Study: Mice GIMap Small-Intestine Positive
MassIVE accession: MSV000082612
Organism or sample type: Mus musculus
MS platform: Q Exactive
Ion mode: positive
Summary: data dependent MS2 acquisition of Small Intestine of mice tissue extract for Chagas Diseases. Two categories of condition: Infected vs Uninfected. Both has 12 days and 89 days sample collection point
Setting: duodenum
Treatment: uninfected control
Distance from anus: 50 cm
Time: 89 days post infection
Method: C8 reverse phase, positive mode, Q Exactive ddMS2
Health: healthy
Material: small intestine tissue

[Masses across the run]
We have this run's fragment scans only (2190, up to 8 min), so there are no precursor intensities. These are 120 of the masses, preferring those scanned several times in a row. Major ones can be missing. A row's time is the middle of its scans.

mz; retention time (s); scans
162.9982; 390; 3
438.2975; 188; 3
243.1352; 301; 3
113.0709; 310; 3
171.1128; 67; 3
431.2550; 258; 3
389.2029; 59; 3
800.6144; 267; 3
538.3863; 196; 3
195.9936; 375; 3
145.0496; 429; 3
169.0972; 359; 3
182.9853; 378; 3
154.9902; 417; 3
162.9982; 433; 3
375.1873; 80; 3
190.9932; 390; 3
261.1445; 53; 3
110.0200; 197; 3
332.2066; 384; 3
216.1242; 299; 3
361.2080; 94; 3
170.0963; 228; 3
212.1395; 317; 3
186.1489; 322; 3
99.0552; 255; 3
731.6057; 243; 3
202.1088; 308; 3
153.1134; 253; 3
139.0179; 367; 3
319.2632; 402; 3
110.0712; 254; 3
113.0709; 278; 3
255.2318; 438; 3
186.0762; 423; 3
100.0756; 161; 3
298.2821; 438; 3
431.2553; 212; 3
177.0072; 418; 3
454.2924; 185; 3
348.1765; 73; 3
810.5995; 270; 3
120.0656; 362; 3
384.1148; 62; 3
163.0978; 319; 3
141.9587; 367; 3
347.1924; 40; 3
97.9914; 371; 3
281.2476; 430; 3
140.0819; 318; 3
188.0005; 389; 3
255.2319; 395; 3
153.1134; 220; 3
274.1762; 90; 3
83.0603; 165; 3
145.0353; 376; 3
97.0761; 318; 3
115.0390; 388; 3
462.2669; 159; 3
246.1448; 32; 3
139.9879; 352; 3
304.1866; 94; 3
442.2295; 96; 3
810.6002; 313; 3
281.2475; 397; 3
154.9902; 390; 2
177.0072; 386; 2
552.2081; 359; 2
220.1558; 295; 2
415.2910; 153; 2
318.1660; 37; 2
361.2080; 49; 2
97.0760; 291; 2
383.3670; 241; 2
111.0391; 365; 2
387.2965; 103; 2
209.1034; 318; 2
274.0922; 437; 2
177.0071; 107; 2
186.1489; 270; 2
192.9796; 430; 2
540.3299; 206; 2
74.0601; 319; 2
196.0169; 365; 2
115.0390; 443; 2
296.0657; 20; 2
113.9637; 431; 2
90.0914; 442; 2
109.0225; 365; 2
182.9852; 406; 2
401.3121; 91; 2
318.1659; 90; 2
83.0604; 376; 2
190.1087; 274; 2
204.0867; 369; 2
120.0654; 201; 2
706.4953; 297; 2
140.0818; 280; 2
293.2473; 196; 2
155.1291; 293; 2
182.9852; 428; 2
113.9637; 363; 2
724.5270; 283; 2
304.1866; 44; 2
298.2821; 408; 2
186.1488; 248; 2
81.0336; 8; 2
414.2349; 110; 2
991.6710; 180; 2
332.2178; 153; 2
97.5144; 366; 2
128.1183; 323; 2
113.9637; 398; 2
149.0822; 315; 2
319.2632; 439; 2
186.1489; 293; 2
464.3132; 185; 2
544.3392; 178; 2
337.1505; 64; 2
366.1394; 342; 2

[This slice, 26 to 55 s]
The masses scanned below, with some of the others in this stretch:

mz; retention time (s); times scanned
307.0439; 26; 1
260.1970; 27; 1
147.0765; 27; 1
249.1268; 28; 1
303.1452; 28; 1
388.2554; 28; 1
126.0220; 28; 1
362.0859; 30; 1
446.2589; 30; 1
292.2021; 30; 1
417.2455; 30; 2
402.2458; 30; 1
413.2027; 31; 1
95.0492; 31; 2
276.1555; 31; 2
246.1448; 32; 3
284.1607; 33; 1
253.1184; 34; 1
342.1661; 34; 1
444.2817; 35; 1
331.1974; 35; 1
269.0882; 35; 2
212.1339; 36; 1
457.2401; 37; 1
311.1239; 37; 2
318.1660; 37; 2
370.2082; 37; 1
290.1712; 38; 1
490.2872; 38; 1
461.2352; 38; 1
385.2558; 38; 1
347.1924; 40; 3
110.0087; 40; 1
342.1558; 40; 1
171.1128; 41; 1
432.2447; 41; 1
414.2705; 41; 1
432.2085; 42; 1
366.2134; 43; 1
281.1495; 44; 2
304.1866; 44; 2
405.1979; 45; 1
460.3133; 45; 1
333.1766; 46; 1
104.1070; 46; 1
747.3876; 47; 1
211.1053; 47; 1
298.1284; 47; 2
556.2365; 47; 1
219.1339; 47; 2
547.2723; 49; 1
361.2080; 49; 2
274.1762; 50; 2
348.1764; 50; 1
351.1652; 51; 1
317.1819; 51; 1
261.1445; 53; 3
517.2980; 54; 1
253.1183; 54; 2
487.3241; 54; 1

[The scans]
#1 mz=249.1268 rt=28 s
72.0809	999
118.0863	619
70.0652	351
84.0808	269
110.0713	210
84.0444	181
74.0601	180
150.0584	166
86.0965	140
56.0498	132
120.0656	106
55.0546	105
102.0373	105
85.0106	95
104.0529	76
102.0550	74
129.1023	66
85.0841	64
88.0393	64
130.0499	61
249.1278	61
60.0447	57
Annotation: Likely CSCCC(NC(=O)C(N)C(C)C)C(=O)O or a close isomer (C10H20N2O3S, [M+H]+). (p = 0.75). Likely class: Carboxylic acids and derivatives.
Peaks: 55.0546 C4H7+ loss of C6H14N2O3S | 56.0498 C3H6N+ loss of C7H15NO3S | 60.0447 C2H6NO+ loss of C8H15NO2S | 70.0652 C4H8N+ loss of C6H13NO3S | 72.0809 C4H10N+ loss of C6H11NO3S | 74.0601 C3H8NO+ loss of C7H13NO2S | 84.0444 C4H6NO+ loss of C6H15NO2S | 84.0808 C5H10N+ loss of C5H11NO3S | 85.0106 C4H5S+ loss of C6H16N2O3 | 86.0965 C5H12N+ loss of C5H9NO3S | 88.0393 C3H6NO2+ loss of C7H15NOS | 102.0373 C4H8NS+ loss of C6H13NO3 | 102.0550 C4H8NO2+ loss of C6H13NOS | 104.0529 C4H10NS+ loss of C6H11NO3 | 118.0863 C5H12NO2+ loss of C5H9NOS | 120.0656 C4H10NO3+ loss of C6H11NS | 129.1023 C6H13N2O+ loss of C4H8O2S | 130.0499 C5H8NO3+ loss of C5H13NS | 150.0584 C5H12NO2S+ loss of C5H9NO | 249.1278 C10H21N2O3S+ precursor

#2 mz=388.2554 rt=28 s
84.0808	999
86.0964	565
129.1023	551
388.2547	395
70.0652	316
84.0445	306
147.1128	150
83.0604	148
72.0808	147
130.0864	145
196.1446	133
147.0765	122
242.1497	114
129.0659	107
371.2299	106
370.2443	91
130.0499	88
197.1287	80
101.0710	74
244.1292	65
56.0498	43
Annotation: Likely formula C17H33N5O5 ([M+H]+, ion C17H34N5O5+). (p = 0.99). Likely class: Polypeptides.
Peaks: 56.0498 C3H6N+ | 70.0652 C4H8N+ | 72.0808 C4H10N+ | 83.0604 C4H7N2+ | 84.0445 C4H6NO+ | 84.0808 C5H10N+ | 86.0964 C5H12N+ | 101.0710 C4H9N2O+ | 129.0659 C5H9N2O2+ | 129.1023 C6H13N2O+ | 130.0499 C5H8NO3+ | 130.0864 C6H12NO2+ | 147.0765 C5H11N2O3+ | 147.1128 C6H15N2O2+ | 196.1446 C10H18N3O+ loss of C7H16N2O4 | 197.1287 C10H17N2O2+ loss of C7H17N3O3 | 242.1497 C11H20N3O3+ loss of C6H14N2O2 | 244.1292 C10H18N3O4+ loss of C7H16N2O | 370.2443 C17H32N5O4+ loss of H2O | 371.2299 C17H31N4O5+ loss of NH3 | 388.2547 C17H34N5O5+ precursor
Possible structures for C17H33N5O5 [M+H]+ (probability): glutaminylisoleucyllysine, CCC(C)C(NC(=O)C(N)CCC(N)=O)C(=O)NC(CCCCN)C(=O)O (0.16) | glutaminylleucyllysine, CC(C)CC(NC(=O)C(N)CCC(N)=O)C(=O)NC(CCCCN)C(=O)O (0.14) | other (0.70)

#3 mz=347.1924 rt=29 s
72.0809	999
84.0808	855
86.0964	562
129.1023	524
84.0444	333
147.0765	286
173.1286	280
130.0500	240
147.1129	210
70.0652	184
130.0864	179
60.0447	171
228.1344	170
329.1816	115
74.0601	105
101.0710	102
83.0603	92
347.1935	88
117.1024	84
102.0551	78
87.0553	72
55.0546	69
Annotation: Likely formula C14H26N4O6 ([M+H]+, ion C14H27N4O6+). (p = 0.96). Likely class: Polypeptides.
Peaks: 55.0546 C4H7+ | 60.0447 C2H6NO+ | 70.0652 C4H8N+ | 72.0809 C4H10N+ | 74.0601 C3H8NO+ | 83.0603 C4H7N2+ | 84.0444 C4H6NO+ | 84.0808 C5H10N+ | 86.0964 C5H12N+ | 87.0553 C3H7N2O+ | 101.0710 C4H9N2O+ | 102.0551 C4H8NO2+ | 117.1024 C5H13N2O+ | 129.1023 C6H13N2O+ | 130.0500 C5H8NO3+ | 130.0864 C6H12NO2+ | 147.0765 C5H11N2O3+ | 147.1129 C6H15N2O2+ | 173.1286 C8H17N2O2+ loss of C6H10N2O4 | 228.1344 C10H18N3O3+ loss of C4H9NO3 | 329.1816 C14H25N4O5+ loss of H2O | 347.1935 C14H27N4O6+ precursor

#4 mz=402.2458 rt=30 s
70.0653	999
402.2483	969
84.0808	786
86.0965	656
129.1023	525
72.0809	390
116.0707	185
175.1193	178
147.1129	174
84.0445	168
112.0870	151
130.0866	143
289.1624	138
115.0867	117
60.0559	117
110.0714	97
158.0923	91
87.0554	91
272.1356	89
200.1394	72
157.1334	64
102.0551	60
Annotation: [M+H]+ of C16H31N7O5; a weak lead is asparagylisoleucylarginine, CCC(C)C(NC(=O)C(N)CC(N)=O)C(=O)NC(CCCN=C(N)N)C(=O)O or something close to it. (p = 0.52). Likely class: Polypeptides.
Peaks: 70.0653 C4H8N+ | 72.0809 C4H10N+ | 84.0445 C4H6NO+ | 84.0808 C5H10N+ | 86.0965 C5H12N+ | 87.0554 C3H7N2O+ | 102.0551 C4H8NO2+ | 110.0714 C5H8N3+ | 112.0870 C5H10N3+ | 115.0867 C5H11N2O+ | 116.0707 C5H10NO2+ | 129.1023 C6H13N2O+ | 130.0866 C6H12NO2+ | 147.1129 C6H15N2O2+ | 157.1334 C8H17N2O+ | 158.0923 C6H12N3O2+ | 175.1193 C6H15N4O2+ | 200.1394 C9H18N3O2+ | 272.1356 C10H18N5O4+ loss of C6H14N2O | 289.1624 C10H21N6O4+ loss of C6H11NO | 402.2483 C16H32N7O5+ precursor

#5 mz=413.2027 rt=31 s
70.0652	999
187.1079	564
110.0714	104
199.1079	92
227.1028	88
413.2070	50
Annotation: Likely formula C18H28N4O7 ([M+H]+, ion C18H29N4O7+). (p = 0.99). Likely class: Polypeptides.
Peaks: 70.0652 C4H8N+ | 110.0714 C5H8N3+ | 187.1079 C8H15N2O3+ | 199.1079 C9H15N2O3+ | 227.1028 C10H15N2O4+ loss of C8H14N2O3 | 413.2070 C18H29N4O7+ precursor
Possible structures for C18H28N4O7 [M+H]+ (probability): CC(NC(=O)C1CCCN1C(=O)C(CCC(=O)O)NC(=O)C1CCCN1)C(=O)O (in silico) (0.20) | other (0.80)

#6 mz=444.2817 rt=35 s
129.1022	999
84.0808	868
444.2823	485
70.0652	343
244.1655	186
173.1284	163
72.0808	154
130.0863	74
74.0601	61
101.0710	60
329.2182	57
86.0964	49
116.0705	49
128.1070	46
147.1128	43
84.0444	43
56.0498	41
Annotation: Likely formula C20H37N5O6 ([M+H]+, ion C20H38N5O6+). (p = 0.93).
Peaks: 56.0498 C3H6N+ | 70.0652 C4H8N+ | 72.0808 C4H10N+ | 74.0601 C3H8NO+ | 84.0444 C4H6NO+ | 84.0808 C5H10N+ | 86.0964 C5H12N+ | 101.0710 C4H9N2O+ | 116.0705 C5H10NO2+ | 128.1070 C7H14NO+ | 129.1022 C6H13N2O+ | 130.0863 C6H12NO2+ | 147.1128 C6H15N2O2+ | 173.1284 C8H17N2O2+ | 244.1655 C11H22N3O3+ | 329.2182 C15H29N4O4+ loss of C5H9NO2 | 444.2823 C20H38N5O6+ precursor

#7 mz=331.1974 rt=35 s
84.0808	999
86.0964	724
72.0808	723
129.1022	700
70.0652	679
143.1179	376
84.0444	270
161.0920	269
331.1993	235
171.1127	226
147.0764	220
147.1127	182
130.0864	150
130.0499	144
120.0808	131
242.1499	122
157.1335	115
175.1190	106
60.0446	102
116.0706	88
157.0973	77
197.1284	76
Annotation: Likely formula C14H26N4O5 ([M+H]+, ion C14H27N4O5+). (p = 0.97).
Peaks: 60.0446 C2H6NO+ | 70.0652 C4H8N+ | 72.0808 C4H10N+ | 84.0444 C4H6NO+ | 84.0808 C5H10N+ | 86.0964 C5H12N+ | 116.0706 C5H10NO2+ | 120.0808 C8H10N+ | 129.1022 C6H13N2O+ | 130.0499 C5H8NO3+ | 130.0864 C6H12NO2+ | 143.1179 C7H15N2O+ loss of C7H12N2O4 | 147.0764 C5H11N2O3+ loss of C9H16N2O2 | 147.1127 C6H15N2O2+ loss of C8H12N2O3 | 157.0973 C7H13N2O2+ loss of C7H14N2O3 | 157.1335 C8H17N2O+ loss of C6H10N2O4 | 161.0920 C6H13N2O3+ loss of C8H14N2O2 | 171.1127 C8H15N2O2+ loss of C6H12N2O3 | 175.1190 C6H15N4O2+ loss of C8H12O3 | 197.1284 C10H17N2O2+ loss of C4H10N2O3 | 242.1499 C11H20N3O3+ loss of C3H7NO2 | 331.1993 C14H27N4O5+ precursor
Possible structures for C14H26N4O5 [M+H]+ (probability): Ala-Leu-Gln, CC(C)CC(NC(=O)C(C)N)C(=O)NC(CCC(N)=O)C(=O)O (0.10) | Ile-Ala-Gln, CCC(C)C(N)C(=O)NC(C)C(=O)NC(CCC(N)=O)C(=O)O (0.06) | Leu-Ala-Gln, CC(C)CC(N)C(=O)NC(C)C(=O)NC(CCC(N)=O)C(=O)O (0.05) | Ala-Ile-Gln, CCC(C)C(NC(=O)C(C)N)C(=O)NC(CCC(N)=O)C(=O)O (0.05) | other (0.74)

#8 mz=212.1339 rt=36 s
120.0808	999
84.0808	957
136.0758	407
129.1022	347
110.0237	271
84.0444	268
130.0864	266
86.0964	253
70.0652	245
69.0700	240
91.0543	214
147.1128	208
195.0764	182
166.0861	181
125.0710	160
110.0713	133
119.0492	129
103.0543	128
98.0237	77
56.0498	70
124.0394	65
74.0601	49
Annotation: Unknown.

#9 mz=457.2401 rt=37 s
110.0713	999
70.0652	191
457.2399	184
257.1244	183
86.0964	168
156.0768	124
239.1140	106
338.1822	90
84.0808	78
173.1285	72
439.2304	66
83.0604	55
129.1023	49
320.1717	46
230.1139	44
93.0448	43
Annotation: Likely formula C19H32N6O7 ([M+H]+, ion C19H33N6O7+). (p = 0.94). Likely class: Polypeptides.
Peaks: 70.0652 C4H8N+ | 83.0604 C4H7N2+ | 84.0808 C5H10N+ | 86.0964 C5H12N+ | 93.0448 C5H5N2+ | 110.0713 C5H8N3+ | 129.1023 C6H13N2O+ | 156.0768 C6H10N3O2+ | 173.1285 C8H17N2O2+ | 230.1139 C9H16N3O4+ | 239.1140 C10H15N4O3+ | 257.1244 C10H17N4O4+ | 338.1822 C15H24N5O4+ loss of C4H9NO3 | 439.2304 C19H31N6O6+ loss of H2O | 457.2399 C19H33N6O7+ precursor
Possible structures for C19H32N6O7 [M+H]+ (probability): CCC(C)C(NC(=O)C(N)CO)C(=O)NC(Cc1cnc[nH]1)C(=O)NC(C(=O)O)C(C)O (in silico) (0.08) | CC(C)CC(NC(=O)C(N)CO)C(=O)NC(Cc1cnc[nH]1)C(=O)NC(C(=O)O)C(C)O (in silico) (0.03) | other (0.89)

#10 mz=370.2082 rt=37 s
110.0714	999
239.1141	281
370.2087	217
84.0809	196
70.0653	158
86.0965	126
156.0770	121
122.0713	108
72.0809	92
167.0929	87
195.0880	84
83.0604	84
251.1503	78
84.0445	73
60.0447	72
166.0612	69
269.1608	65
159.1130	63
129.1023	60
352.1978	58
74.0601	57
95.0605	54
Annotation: [M+H]+ of C16H27N5O5; a weak lead is CC(C)CC(N)C(=O)NC(C(=O)NC(Cc1cnc[nH]1)C(=O)O)C(C)O or something close to it. (p = 0.50). Likely class: Polypeptides.
Peaks: 60.0447 C2H6NO+ | 70.0653 C4H8N+ | 72.0809 C4H10N+ | 74.0601 C3H8NO+ | 83.0604 C4H7N2+ | 84.0445 C4H6NO+ | 84.0809 C5H10N+ | 86.0965 C5H12N+ | 95.0605 C5H7N2+ | 110.0714 C5H8N3+ | 122.0713 C6H8N3+ | 129.1023 C6H13N2O+ | 156.0770 C6H10N3O2+ | 159.1130 C7H15N2O2+ | 166.0612 C7H8N3O2+ | 167.0929 C7H11N4O+ | 195.0880 C8H11N4O2+ loss of C8H17NO3 | 239.1141 C10H15N4O3+ loss of C6H13NO2 | 251.1503 C12H19N4O2+ loss of C4H9NO3 | 269.1608 C12H21N4O3+ loss of C4H7NO2 | 352.1978 C16H26N5O4+ loss of H2O | 370.2087 C16H28N5O5+ precursor

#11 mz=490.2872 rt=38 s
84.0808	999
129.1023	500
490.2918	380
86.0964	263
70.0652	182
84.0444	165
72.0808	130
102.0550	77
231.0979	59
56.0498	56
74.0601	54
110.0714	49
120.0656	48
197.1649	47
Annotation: Best ion formula, uncertain: C21H40N5O8+. (p = 0.89).
Peaks: 56.0498 C3H6N+ | 70.0652 C4H8N+ | 72.0808 C4H10N+ | 74.0601 C3H8NO+ | 84.0444 C4H6NO+ | 84.0808 C5H10N+ | 86.0964 C5H12N+ | 102.0550 C4H8NO2+ | 110.0714 C5H8N3+ | 120.0656 C4H10NO3+ | 129.1023 C6H13N2O+ | 197.1649 C11H21N2O+ | 231.0979 C9H15N2O5+ | 490.2918 C21H40N5O8+ precursor

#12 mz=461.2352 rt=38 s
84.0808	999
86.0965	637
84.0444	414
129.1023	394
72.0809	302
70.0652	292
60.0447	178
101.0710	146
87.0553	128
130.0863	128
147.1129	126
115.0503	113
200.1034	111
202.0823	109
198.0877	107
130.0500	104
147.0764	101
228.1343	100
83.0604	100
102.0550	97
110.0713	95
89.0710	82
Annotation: Best ion formula, uncertain: C18H33N6O8+. (p = 0.65).
Peaks: 60.0447 C2H6NO+ | 70.0652 C4H8N+ | 72.0809 C4H10N+ | 83.0604 C4H7N2+ | 84.0444 C4H6NO+ | 84.0808 C5H10N+ | 86.0965 C5H12N+ | 87.0553 C3H7N2O+ | 89.0710 C3H9N2O+ | 101.0710 C4H9N2O+ | 102.0550 C4H8NO2+ | 110.0713 C5H8N3+ | 115.0503 C4H7N2O2+ | 129.1023 C6H13N2O+ | 130.0500 C5H8NO3+ | 130.0863 C6H12NO2+ | 147.0764 C5H11N2O3+ | 147.1129 C6H15N2O2+ | 198.0877 C8H12N3O3+ | 200.1034 C8H14N3O3+ | 202.0823 C7H12N3O4+ | 228.1343 C10H18N3O3+

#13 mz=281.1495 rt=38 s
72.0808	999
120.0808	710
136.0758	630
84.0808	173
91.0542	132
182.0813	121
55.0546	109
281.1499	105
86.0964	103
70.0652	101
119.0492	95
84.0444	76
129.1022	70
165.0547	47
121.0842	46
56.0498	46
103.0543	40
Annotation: Likely formula C14H20N2O4 ([M+H]+, ion C14H21N2O4+). (p = 0.98). Likely class: Carboxylic acids and derivatives.
Peaks: 55.0546 C4H7+ | 56.0498 C3H6N+ | 70.0652 C4H8N+ | 72.0808 C4H10N+ | 84.0444 C4H6NO+ loss of C10H15NO3 | 84.0808 C5H10N+ loss of C9H11NO4 | 86.0964 C5H12N+ loss of C9H9NO4 | 91.0542 C7H7+ loss of C7H14N2O4 | 103.0543 C8H7+ loss of C6H14N2O4 | 119.0492 C8H7O+ loss of C6H14N2O3 | 120.0808 C8H10N+ loss of C6H11NO4 | 129.1022 C6H13N2O+ loss of C8H8O3 | 136.0758 C8H10NO+ loss of C6H11NO3 | 165.0547 C9H9O3+ loss of C5H12N2O | 182.0813 C9H12NO3+ loss of C5H9NO | 281.1499 C14H21N2O4+ precursor
Possible structures for C14H20N2O4 [M+H]+ (probability): Val-Tyr, CC(C)C(N)C(=O)NC(Cc1ccc(O)cc1)C(=O)O (0.17) | Tyrosyl-Valine, CC(C)C(NC(=O)C(N)Cc1ccc(O)cc1)C(=O)O (0.04) | other (0.79)

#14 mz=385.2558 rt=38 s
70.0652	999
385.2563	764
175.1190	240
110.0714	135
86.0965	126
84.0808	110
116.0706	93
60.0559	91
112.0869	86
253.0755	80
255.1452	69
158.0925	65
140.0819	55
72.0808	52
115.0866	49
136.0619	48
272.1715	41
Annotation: Likely formula C17H32N6O4 ([M+H]+, ion C17H33N6O4+). (p = 0.98). Likely class: Polypeptides.
Peaks: 70.0652 C4H8N+ | 72.0808 C4H10N+ | 84.0808 C5H10N+ | 86.0965 C5H12N+ | 110.0714 C5H8N3+ | 112.0869 C5H10N3+ | 115.0866 C5H11N2O+ | 116.0706 C5H10NO2+ | 136.0619 C5H6N5+ | 140.0819 C6H10N3O+ | 158.0925 C6H12N3O2+ | 175.1190 C6H15N4O2+ | 255.1452 C11H19N4O3+ loss of C6H14N2O | 272.1715 C11H22N5O3+ loss of C6H11NO | 385.2563 C17H33N6O4+ precursor
Possible structures for C17H32N6O4 [M+H]+ (probability): leucylprolylarginine, CC(C)CC(N)C(=O)N1CCCC1C(=O)NC(CCCN=C(N)N)C(=O)O (0.18) | Ile-Pro-Arg, CCC(C)C(N)C(=O)N1CCCC1C(=O)NC(CCCN=C(N)N)C(=O)O (0.12) | other (0.70)

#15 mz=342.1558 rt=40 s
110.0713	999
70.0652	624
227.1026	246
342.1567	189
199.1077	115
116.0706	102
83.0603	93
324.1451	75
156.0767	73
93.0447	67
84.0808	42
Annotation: The ion is C17H20N5O3+. (p = 1.00). Likely class: Carboxylic acids and derivatives.
Peaks: 70.0652 C4H8N+ | 83.0603 C4H7N2+ | 84.0808 C5H10N+ | 93.0447 C5H5N2+ | 110.0713 C5H8N3+ | 116.0706 C5H10NO2+ | 156.0767 C6H10N3O2+ loss of C11H10N2O | 199.1077 C9H15N2O3+ loss of C8H5N3 | 324.1451 C17H18N5O2+ loss of H2O | 342.1567 C17H20N5O3+ precursor

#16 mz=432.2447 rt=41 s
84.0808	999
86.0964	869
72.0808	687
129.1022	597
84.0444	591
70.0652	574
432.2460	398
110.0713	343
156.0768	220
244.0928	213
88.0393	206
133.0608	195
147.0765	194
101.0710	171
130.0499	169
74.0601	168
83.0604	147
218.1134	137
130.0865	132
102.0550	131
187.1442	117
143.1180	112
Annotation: Best ion formula, uncertain: C18H34N5O7+. (p = 0.62).
Peaks: 70.0652 C4H8N+ | 72.0808 C4H10N+ | 74.0601 C3H8NO+ | 83.0604 C4H7N2+ | 84.0444 C4H6NO+ | 84.0808 C5H10N+ | 86.0964 C5H12N+ | 88.0393 C3H6NO2+ | 101.0710 C4H9N2O+ | 102.0550 C4H8NO2+ | 110.0713 C5H8N3+ | 129.1022 C6H13N2O+ | 130.0499 C5H8NO3+ | 130.0865 C6H12NO2+ | 133.0608 C4H9N2O3+ | 143.1180 C7H15N2O+ | 147.0765 C5H11N2O3+ | 156.0768 C6H10N3O2+ | 187.1442 C9H19N2O2+ | 218.1134 C8H16N3O4+ | 244.0928 C9H14N3O5+ loss of C9H20N2O2 | 432.2460 C18H34N5O7+ precursor

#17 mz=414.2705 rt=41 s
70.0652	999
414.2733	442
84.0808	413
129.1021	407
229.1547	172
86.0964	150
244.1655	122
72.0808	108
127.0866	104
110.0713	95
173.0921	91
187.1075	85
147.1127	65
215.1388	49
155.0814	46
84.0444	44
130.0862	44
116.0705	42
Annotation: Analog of alanylprolyllysine (CC(N)C(=O)N1CCCC1C(=O)NC(CCCCN)C(=O)O); mass difference +99.0684, +C5H9NO. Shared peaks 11, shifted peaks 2. Likely C19H35N5O5, observed as [M+H]+. The link is tentative.
Peaks: 70.0652 C4H8N+ | 84.0808 C5H10N+ | 116.0705 C5H10NO2+ | 129.1021 C6H13N2O+ | 130.0862 C6H12NO2+ | 147.1127 C6H15N2O2+ | 187.1075 C8H15N2O3+ | 215.1388 C10H19N2O3+ loss of C9H17N3O2 | 229.1547 C11H21N2O3+ loss of C8H15N3O2 | 244.1655 C11H22N3O3+ loss of C8H14N2O2 | 414.2733 C19H36N5O5+ precursor

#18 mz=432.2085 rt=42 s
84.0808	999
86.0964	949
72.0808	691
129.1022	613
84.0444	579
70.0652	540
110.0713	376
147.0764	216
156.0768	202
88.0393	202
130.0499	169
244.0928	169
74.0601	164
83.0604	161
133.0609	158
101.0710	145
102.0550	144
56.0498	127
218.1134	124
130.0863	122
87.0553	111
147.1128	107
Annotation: Likely formula C17H29N5O8 ([M+H]+, ion C17H30N5O8+). This scan alone may not settle the call. (p = 0.88).
Peaks: 56.0498 C3H6N+ | 70.0652 C4H8N+ | 72.0808 C4H10N+ | 74.0601 C3H8NO+ | 83.0604 C4H7N2+ | 84.0444 C4H6NO+ | 84.0808 C5H10N+ | 86.0964 C5H12N+ | 87.0553 C3H7N2O+ | 88.0393 C3H6NO2+ | 101.0710 C4H9N2O+ | 102.0550 C4H8NO2+ | 110.0713 C5H8N3+ | 129.1022 C6H13N2O+ | 130.0499 C5H8NO3+ | 130.0863 C6H12NO2+ | 133.0609 C4H9N2O3+ | 147.0764 C5H11N2O3+ | 147.1128 C6H15N2O2+ | 156.0768 C6H10N3O2+ | 218.1134 C8H16N3O4+ | 244.0928 C9H14N3O5+ loss of C8H16N2O3
Possible structures for C17H29N5O8 [M+H]+ (probability): CC(NC(=O)C(CCC(N)=O)NC(=O)C(N)CC(=O)O)C(=O)NC(C(=O)O)C(C)C (in silico) (0.15) | other (0.85)

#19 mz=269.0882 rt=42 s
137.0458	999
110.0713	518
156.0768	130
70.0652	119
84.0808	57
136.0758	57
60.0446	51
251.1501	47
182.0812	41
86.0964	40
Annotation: Likely Inosine, O=c1nc[nH]c2c1ncn2C1OC(CO)C(O)C1O (C10H12N4O5, [M+H]+). (p = 0.78). Likely class: Purine nucleosides.
Peaks: 60.0446 C2H6NO+ | 70.0652 C4H8N+ loss of C6H5N3O5 | 84.0808 C5H10N+ loss of C5H3N3O5 | 110.0713 C5H8N3+ loss of C5H5NO5 | 136.0758 C8H10NO+ loss of C2H3N3O4 | 137.0458 C5H5N4O+ (piece *n1cnc2c(=O)nc[nH]c21) | 156.0768 C6H10N3O2+ loss of C4H3NO3 | 182.0812 C9H12NO3+ loss of CHN3O2
Possible structures for C10H12N4O5 [M+H]+ (probability): Inosine, O=c1nc[nH]c2c1ncn2C1OC(CO)C(O)C1O (0.78) | Allopurinol riboside, OCC1OC(n2ncc3c(O)ncnc32)C(O)C1O (0.04) | other (0.18)

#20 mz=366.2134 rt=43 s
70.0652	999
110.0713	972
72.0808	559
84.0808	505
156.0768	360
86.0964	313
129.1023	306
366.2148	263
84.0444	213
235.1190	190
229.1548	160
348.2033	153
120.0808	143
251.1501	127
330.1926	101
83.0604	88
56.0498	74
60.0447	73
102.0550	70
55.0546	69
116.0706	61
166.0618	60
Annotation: Likely formula C17H27N5O4 ([M+H]+, ion C17H28N5O4+). (p = 0.93).
Peaks: 55.0546 C4H7+ | 56.0498 C3H6N+ | 60.0447 C2H6NO+ | 70.0652 C4H8N+ | 72.0808 C4H10N+ | 83.0604 C4H7N2+ | 84.0444 C4H6NO+ | 84.0808 C5H10N+ | 86.0964 C5H12N+ | 102.0550 C4H8NO2+ | 110.0713 C5H8N3+ | 116.0706 C5H10NO2+ | 120.0808 C8H10N+ | 129.1023 C6H13N2O+ | 156.0768 C6H10N3O2+ | 166.0618 C7H8N3O2+ | 229.1548 C11H21N2O3+ loss of C6H7N3O | 235.1190 C11H15N4O2+ loss of C6H13NO2 | 251.1501 C12H19N4O2+ loss of C5H9NO2 | 330.1926 C17H24N5O2+ loss of 2 H2O | 348.2033 C17H26N5O3+ loss of H2O | 366.2148 C17H28N5O4+ precursor
Possible structures for C17H27N5O4 [M+H]+ (probability): CC(C)CC(NC(=O)C1CCCN1C(=O)C(N)Cc1cnc[nH]1)C(=O)O (0.28) | CCC(C)C(NC(=O)C1CCCN1C(=O)C(N)Cc1cnc[nH]1)C(=O)O (0.17) | other (0.55)

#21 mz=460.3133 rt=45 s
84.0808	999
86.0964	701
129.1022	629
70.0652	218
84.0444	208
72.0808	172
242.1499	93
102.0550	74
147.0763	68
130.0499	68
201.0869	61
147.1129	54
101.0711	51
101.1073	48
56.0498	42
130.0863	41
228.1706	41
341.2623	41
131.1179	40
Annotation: Likely formula C21H41N5O6 ([M+H]+, ion C21H42N5O6+). (p = 0.94).
Peaks: 56.0498 C3H6N+ | 70.0652 C4H8N+ | 72.0808 C4H10N+ | 84.0444 C4H6NO+ | 84.0808 C5H10N+ | 86.0964 C5H12N+ | 101.0711 C4H9N2O+ | 101.1073 C5H13N2+ | 102.0550 C4H8NO2+ | 129.1022 C6H13N2O+ | 130.0499 C5H8NO3+ | 130.0863 C6H12NO2+ | 131.1179 C6H15N2O+ | 147.0763 C5H11N2O3+ | 147.1129 C6H15N2O2+ | 201.0869 C8H13N2O4+ | 228.1706 C11H22N3O2+ | 242.1499 C11H20N3O3+
Possible structures for C21H41N5O6 [M+H]+ (probability): CC(C)CC(NC(=O)C(NC(=O)C(N)CCCCN)C(C)C)C(=O)NC(C(=O)O)C(C)O (in silico) (0.08) | CCC(C)C(NC(=O)C(NC(=O)C(N)CCCCN)C(C)C)C(=O)NC(C(=O)O)C(C)O (in silico) (0.03) | other (0.89)

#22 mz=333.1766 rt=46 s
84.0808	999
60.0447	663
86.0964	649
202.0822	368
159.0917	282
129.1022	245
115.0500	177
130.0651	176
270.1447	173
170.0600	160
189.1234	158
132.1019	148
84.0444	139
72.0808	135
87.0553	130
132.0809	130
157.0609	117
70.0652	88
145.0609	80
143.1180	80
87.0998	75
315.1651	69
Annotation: Likely formula C13H24N4O6 ([M+H]+, ion C13H25N4O6+). (p = 1.00). Likely class: Polypeptides.
Peaks: 60.0447 C2H6NO+ | 70.0652 C4H8N+ | 72.0808 C4H10N+ | 84.0444 C4H6NO+ | 84.0808 C5H10N+ | 86.0964 C5H12N+ | 87.0553 C3H7N2O+ | 115.0500 C4H7N2O2+ | 129.1022 C6H13N2O+ | 130.0651 C9H8N+ | 132.0809 C9H10N+ | 132.1019 C6H14NO2+ | 143.1180 C7H15N2O+ loss of C6H10N2O5 | 145.0609 C5H9N2O3+ loss of C8H16N2O3 | 157.0609 C6H9N2O3+ loss of C7H16N2O3 | 159.0917 C10H11N2+ | 170.0600 C11H8NO+ | 189.1234 C8H17N2O3+ loss of C5H8N2O3 | 202.0822 C7H12N3O4+ loss of C6H13NO2 | 270.1447 C12H20N3O4+ loss of CH5NO2 | 315.1651 C13H23N4O5+ loss of H2O
Possible structures for C13H24N4O6 [M+H]+ (probability): CCC(C)C(NC(=O)CNC(=O)CNC(=O)C(N)CO)C(=O)O (in silico) (0.07) | CC(C)CC(NC(=O)CNC(=O)CNC(=O)C(N)CO)C(=O)O (in silico) (0.06) | Ser-Asn-Ile, CCC(C)C(NC(=O)C(CC(N)=O)NC(=O)C(N)CO)C(=O)O (0.04) | Ser-Asn-Leu, CC(C)CC(NC(=O)C(CC(N)=O)NC(=O)C(N)CO)C(=O)O (0.04) | other (0.79)

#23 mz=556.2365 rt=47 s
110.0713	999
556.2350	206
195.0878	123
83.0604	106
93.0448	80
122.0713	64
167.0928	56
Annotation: Likely formula C22H33N7O10 ([M+H]+, ion C22H34N7O10+). (p = 0.99). Likely class: Polypeptides.
Peaks: 83.0604 C4H7N2+ | 93.0448 C5H5N2+ | 110.0713 C5H8N3+ | 122.0713 C6H8N3+ | 167.0928 C7H11N4O+ | 195.0878 C8H11N4O2+ | 556.2350 C22H34N7O10+ precursor
Possible structures for C22H33N7O10 [M+H]+ (probability): CC(C)CC(NC(=O)C(CC(=O)O)NC(=O)C(CC(=O)O)NC(=O)CNC(=O)C(N)Cc1cnc[nH]1)C(=O)O (in silico) (0.08) | CCC(C)C(NC(=O)C(CC(=O)O)NC(=O)C(CC(=O)O)NC(=O)CNC(=O)C(N)Cc1cnc[nH]1)C(=O)O (in silico) (0.06) | other (0.86)

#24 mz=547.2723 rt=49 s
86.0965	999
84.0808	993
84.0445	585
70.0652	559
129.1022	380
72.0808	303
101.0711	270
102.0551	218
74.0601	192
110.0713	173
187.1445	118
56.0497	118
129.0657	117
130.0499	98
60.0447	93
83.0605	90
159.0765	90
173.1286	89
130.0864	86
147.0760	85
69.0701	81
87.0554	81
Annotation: Best ion formula, uncertain: C22H39N6O10+. (p = 0.55).
Peaks: 56.0497 C3H6N+ | 60.0447 C2H6NO+ | 69.0701 C5H9+ | 70.0652 C4H8N+ | 72.0808 C4H10N+ | 74.0601 C3H8NO+ | 83.0605 C4H7N2+ | 84.0445 C4H6NO+ | 84.0808 C5H10N+ | 86.0965 C5H12N+ | 87.0554 C3H7N2O+ | 101.0711 C4H9N2O+ | 102.0551 C4H8NO2+ | 110.0713 C5H8N3+ | 129.0657 C5H9N2O2+ | 129.1022 C6H13N2O+ | 130.0499 C5H8NO3+ | 130.0864 C6H12NO2+ | 147.0760 C5H11N2O3+ | 159.0765 C6H11N2O3+ | 173.1286 C8H17N2O2+ | 187.1445 C9H19N2O2+

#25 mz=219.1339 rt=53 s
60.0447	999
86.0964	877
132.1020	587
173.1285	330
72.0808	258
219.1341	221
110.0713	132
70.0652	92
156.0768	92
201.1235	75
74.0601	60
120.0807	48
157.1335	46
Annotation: The ion is C9H19N2O4+. (p = 1.00). Likely class: Carboxylic acids and derivatives.
Peaks: 60.0447 C2H6NO+ loss of C7H13NO3 | 70.0652 C4H8N+ loss of C5H11NO4 | 72.0808 C4H10N+ loss of C5H9NO4 | 74.0601 C3H8NO+ loss of C6H11NO3 | 86.0964 C5H12N+ loss of C4H7NO4 | 120.0807 C8H10N+ | 132.1020 C6H14NO2+ loss of C3H5NO2 | 157.1335 C8H17N2O+ loss of CH2O3 | 173.1285 C8H17N2O2+ loss of CH2O2 | 201.1235 C9H17N2O3+ loss of H2O | 219.1341 C9H19N2O4+ precursor

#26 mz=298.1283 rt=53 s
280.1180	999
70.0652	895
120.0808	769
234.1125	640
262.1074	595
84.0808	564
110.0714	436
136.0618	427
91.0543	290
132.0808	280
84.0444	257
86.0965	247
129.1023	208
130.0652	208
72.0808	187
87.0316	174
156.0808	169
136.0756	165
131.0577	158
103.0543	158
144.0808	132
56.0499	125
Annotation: Likely formula C14H19NO6 ([M+H]+, ion C14H20NO6+). This scan alone may not settle the call. (p = 0.90).
Peaks: 56.0499 C3H6N+ | 70.0652 C4H8N+ | 72.0808 C4H10N+ | 84.0444 C4H6NO+ | 84.0808 C5H10N+ | 86.0965 C5H12N+ | 91.0543 C7H7+ | 103.0543 C8H7+ loss of C6H13NO6 | 120.0808 C8H10N+ loss of C6H10O6 | 130.0652 C9H8N+ loss of C5H12O6 | 132.0808 C9H10N+ loss of C5H10O6 | 136.0756 C8H10NO+ loss of C6H10O5 | 144.0808 C10H10N+ loss of C4H10O6 | 156.0808 C11H10N+ | 234.1125 C13H16NO3+ loss of CH2O2 + H2O | 262.1074 C14H16NO4+ loss of 2 H2O | 280.1180 C14H18NO5+ loss of H2O
Possible structures for C14H19NO6 [M+H]+ (probability): O=C(O)C(Cc1ccccc1)NCC(=O)C(O)C(O)CO (0.16) | O=C(O)C(Cc1ccccc1)NCC1(O)OCC(O)C1O (0.12) | other (0.72)

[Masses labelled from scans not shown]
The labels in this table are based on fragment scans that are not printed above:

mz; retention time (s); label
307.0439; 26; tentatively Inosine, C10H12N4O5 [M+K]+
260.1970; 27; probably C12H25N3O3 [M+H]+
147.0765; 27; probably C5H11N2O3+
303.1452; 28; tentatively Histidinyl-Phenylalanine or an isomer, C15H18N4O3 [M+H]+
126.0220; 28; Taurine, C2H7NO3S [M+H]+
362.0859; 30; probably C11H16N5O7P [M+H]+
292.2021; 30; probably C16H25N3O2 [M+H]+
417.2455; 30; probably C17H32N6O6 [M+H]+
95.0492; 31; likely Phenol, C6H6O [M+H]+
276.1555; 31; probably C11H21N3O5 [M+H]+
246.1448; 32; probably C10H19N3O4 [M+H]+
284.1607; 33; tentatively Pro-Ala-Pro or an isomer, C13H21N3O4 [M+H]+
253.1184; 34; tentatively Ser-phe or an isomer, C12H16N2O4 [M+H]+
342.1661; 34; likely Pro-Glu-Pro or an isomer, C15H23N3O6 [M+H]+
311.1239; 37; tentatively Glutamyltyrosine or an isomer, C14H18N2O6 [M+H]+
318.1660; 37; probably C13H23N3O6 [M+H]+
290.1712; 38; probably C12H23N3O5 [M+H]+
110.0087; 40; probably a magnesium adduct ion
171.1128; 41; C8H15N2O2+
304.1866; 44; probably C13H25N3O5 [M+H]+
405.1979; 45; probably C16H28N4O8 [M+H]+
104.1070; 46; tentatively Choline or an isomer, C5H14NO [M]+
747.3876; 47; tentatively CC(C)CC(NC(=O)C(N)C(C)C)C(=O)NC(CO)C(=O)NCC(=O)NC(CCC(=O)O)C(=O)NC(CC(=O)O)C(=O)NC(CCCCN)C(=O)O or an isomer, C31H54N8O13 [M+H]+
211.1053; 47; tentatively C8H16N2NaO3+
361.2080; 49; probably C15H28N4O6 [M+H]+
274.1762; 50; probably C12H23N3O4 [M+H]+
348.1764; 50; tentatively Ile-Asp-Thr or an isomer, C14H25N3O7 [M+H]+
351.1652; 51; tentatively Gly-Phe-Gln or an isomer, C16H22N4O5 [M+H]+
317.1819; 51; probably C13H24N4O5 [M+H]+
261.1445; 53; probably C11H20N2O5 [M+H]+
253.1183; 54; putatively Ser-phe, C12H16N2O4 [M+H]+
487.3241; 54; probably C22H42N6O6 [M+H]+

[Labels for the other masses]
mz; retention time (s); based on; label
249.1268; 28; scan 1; likely CSCCC(NC(=O)C(N)C(C)C)C(=O)O or an isomer, C10H20N2O3S [M+H]+
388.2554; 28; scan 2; probably C17H33N5O5 [M+H]+
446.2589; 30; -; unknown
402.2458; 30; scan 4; tentatively asparagylisoleucylarginine or an isomer, C16H31N7O5 [M+H]+
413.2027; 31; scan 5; probably C18H28N4O7 [M+H]+
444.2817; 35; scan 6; probably C20H37N5O6 [M+H]+
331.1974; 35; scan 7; probably C14H26N4O5 [M+H]+
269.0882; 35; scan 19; likely Inosine, C10H12N4O5 [M+H]+
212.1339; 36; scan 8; unknown
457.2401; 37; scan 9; probably C19H32N6O7 [M+H]+
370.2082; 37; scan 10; tentatively CC(C)CC(N)C(=O)NC(C(=O)NC(Cc1cnc[nH]1)C(=O)O)C(C)O or an isomer, C16H27N5O5 [M+H]+
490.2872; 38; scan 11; tentatively C21H40N5O8+
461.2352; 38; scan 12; tentatively C18H33N6O8+
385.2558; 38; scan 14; probably C17H32N6O4 [M+H]+
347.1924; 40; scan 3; probably C14H26N4O6 [M+H]+
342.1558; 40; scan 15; C17H20N5O3+
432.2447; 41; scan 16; tentatively C18H34N5O7+
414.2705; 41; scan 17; probably C19H35N5O5 [M+H]+
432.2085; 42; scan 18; probably C17H29N5O8 [M+H]+
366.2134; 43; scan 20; probably C17H27N5O4 [M+H]+
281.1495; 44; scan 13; probably C14H20N2O4 [M+H]+
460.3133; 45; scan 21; probably C21H41N5O6 [M+H]+
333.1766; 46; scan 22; probably C13H24N4O6 [M+H]+
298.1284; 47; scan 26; probably C14H19NO6 [M+H]+
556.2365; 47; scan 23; probably C22H33N7O10 [M+H]+
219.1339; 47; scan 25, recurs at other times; C9H19N2O4+ (perhaps background, or a peak's tail)
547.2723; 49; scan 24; tentatively C22H39N6O10+
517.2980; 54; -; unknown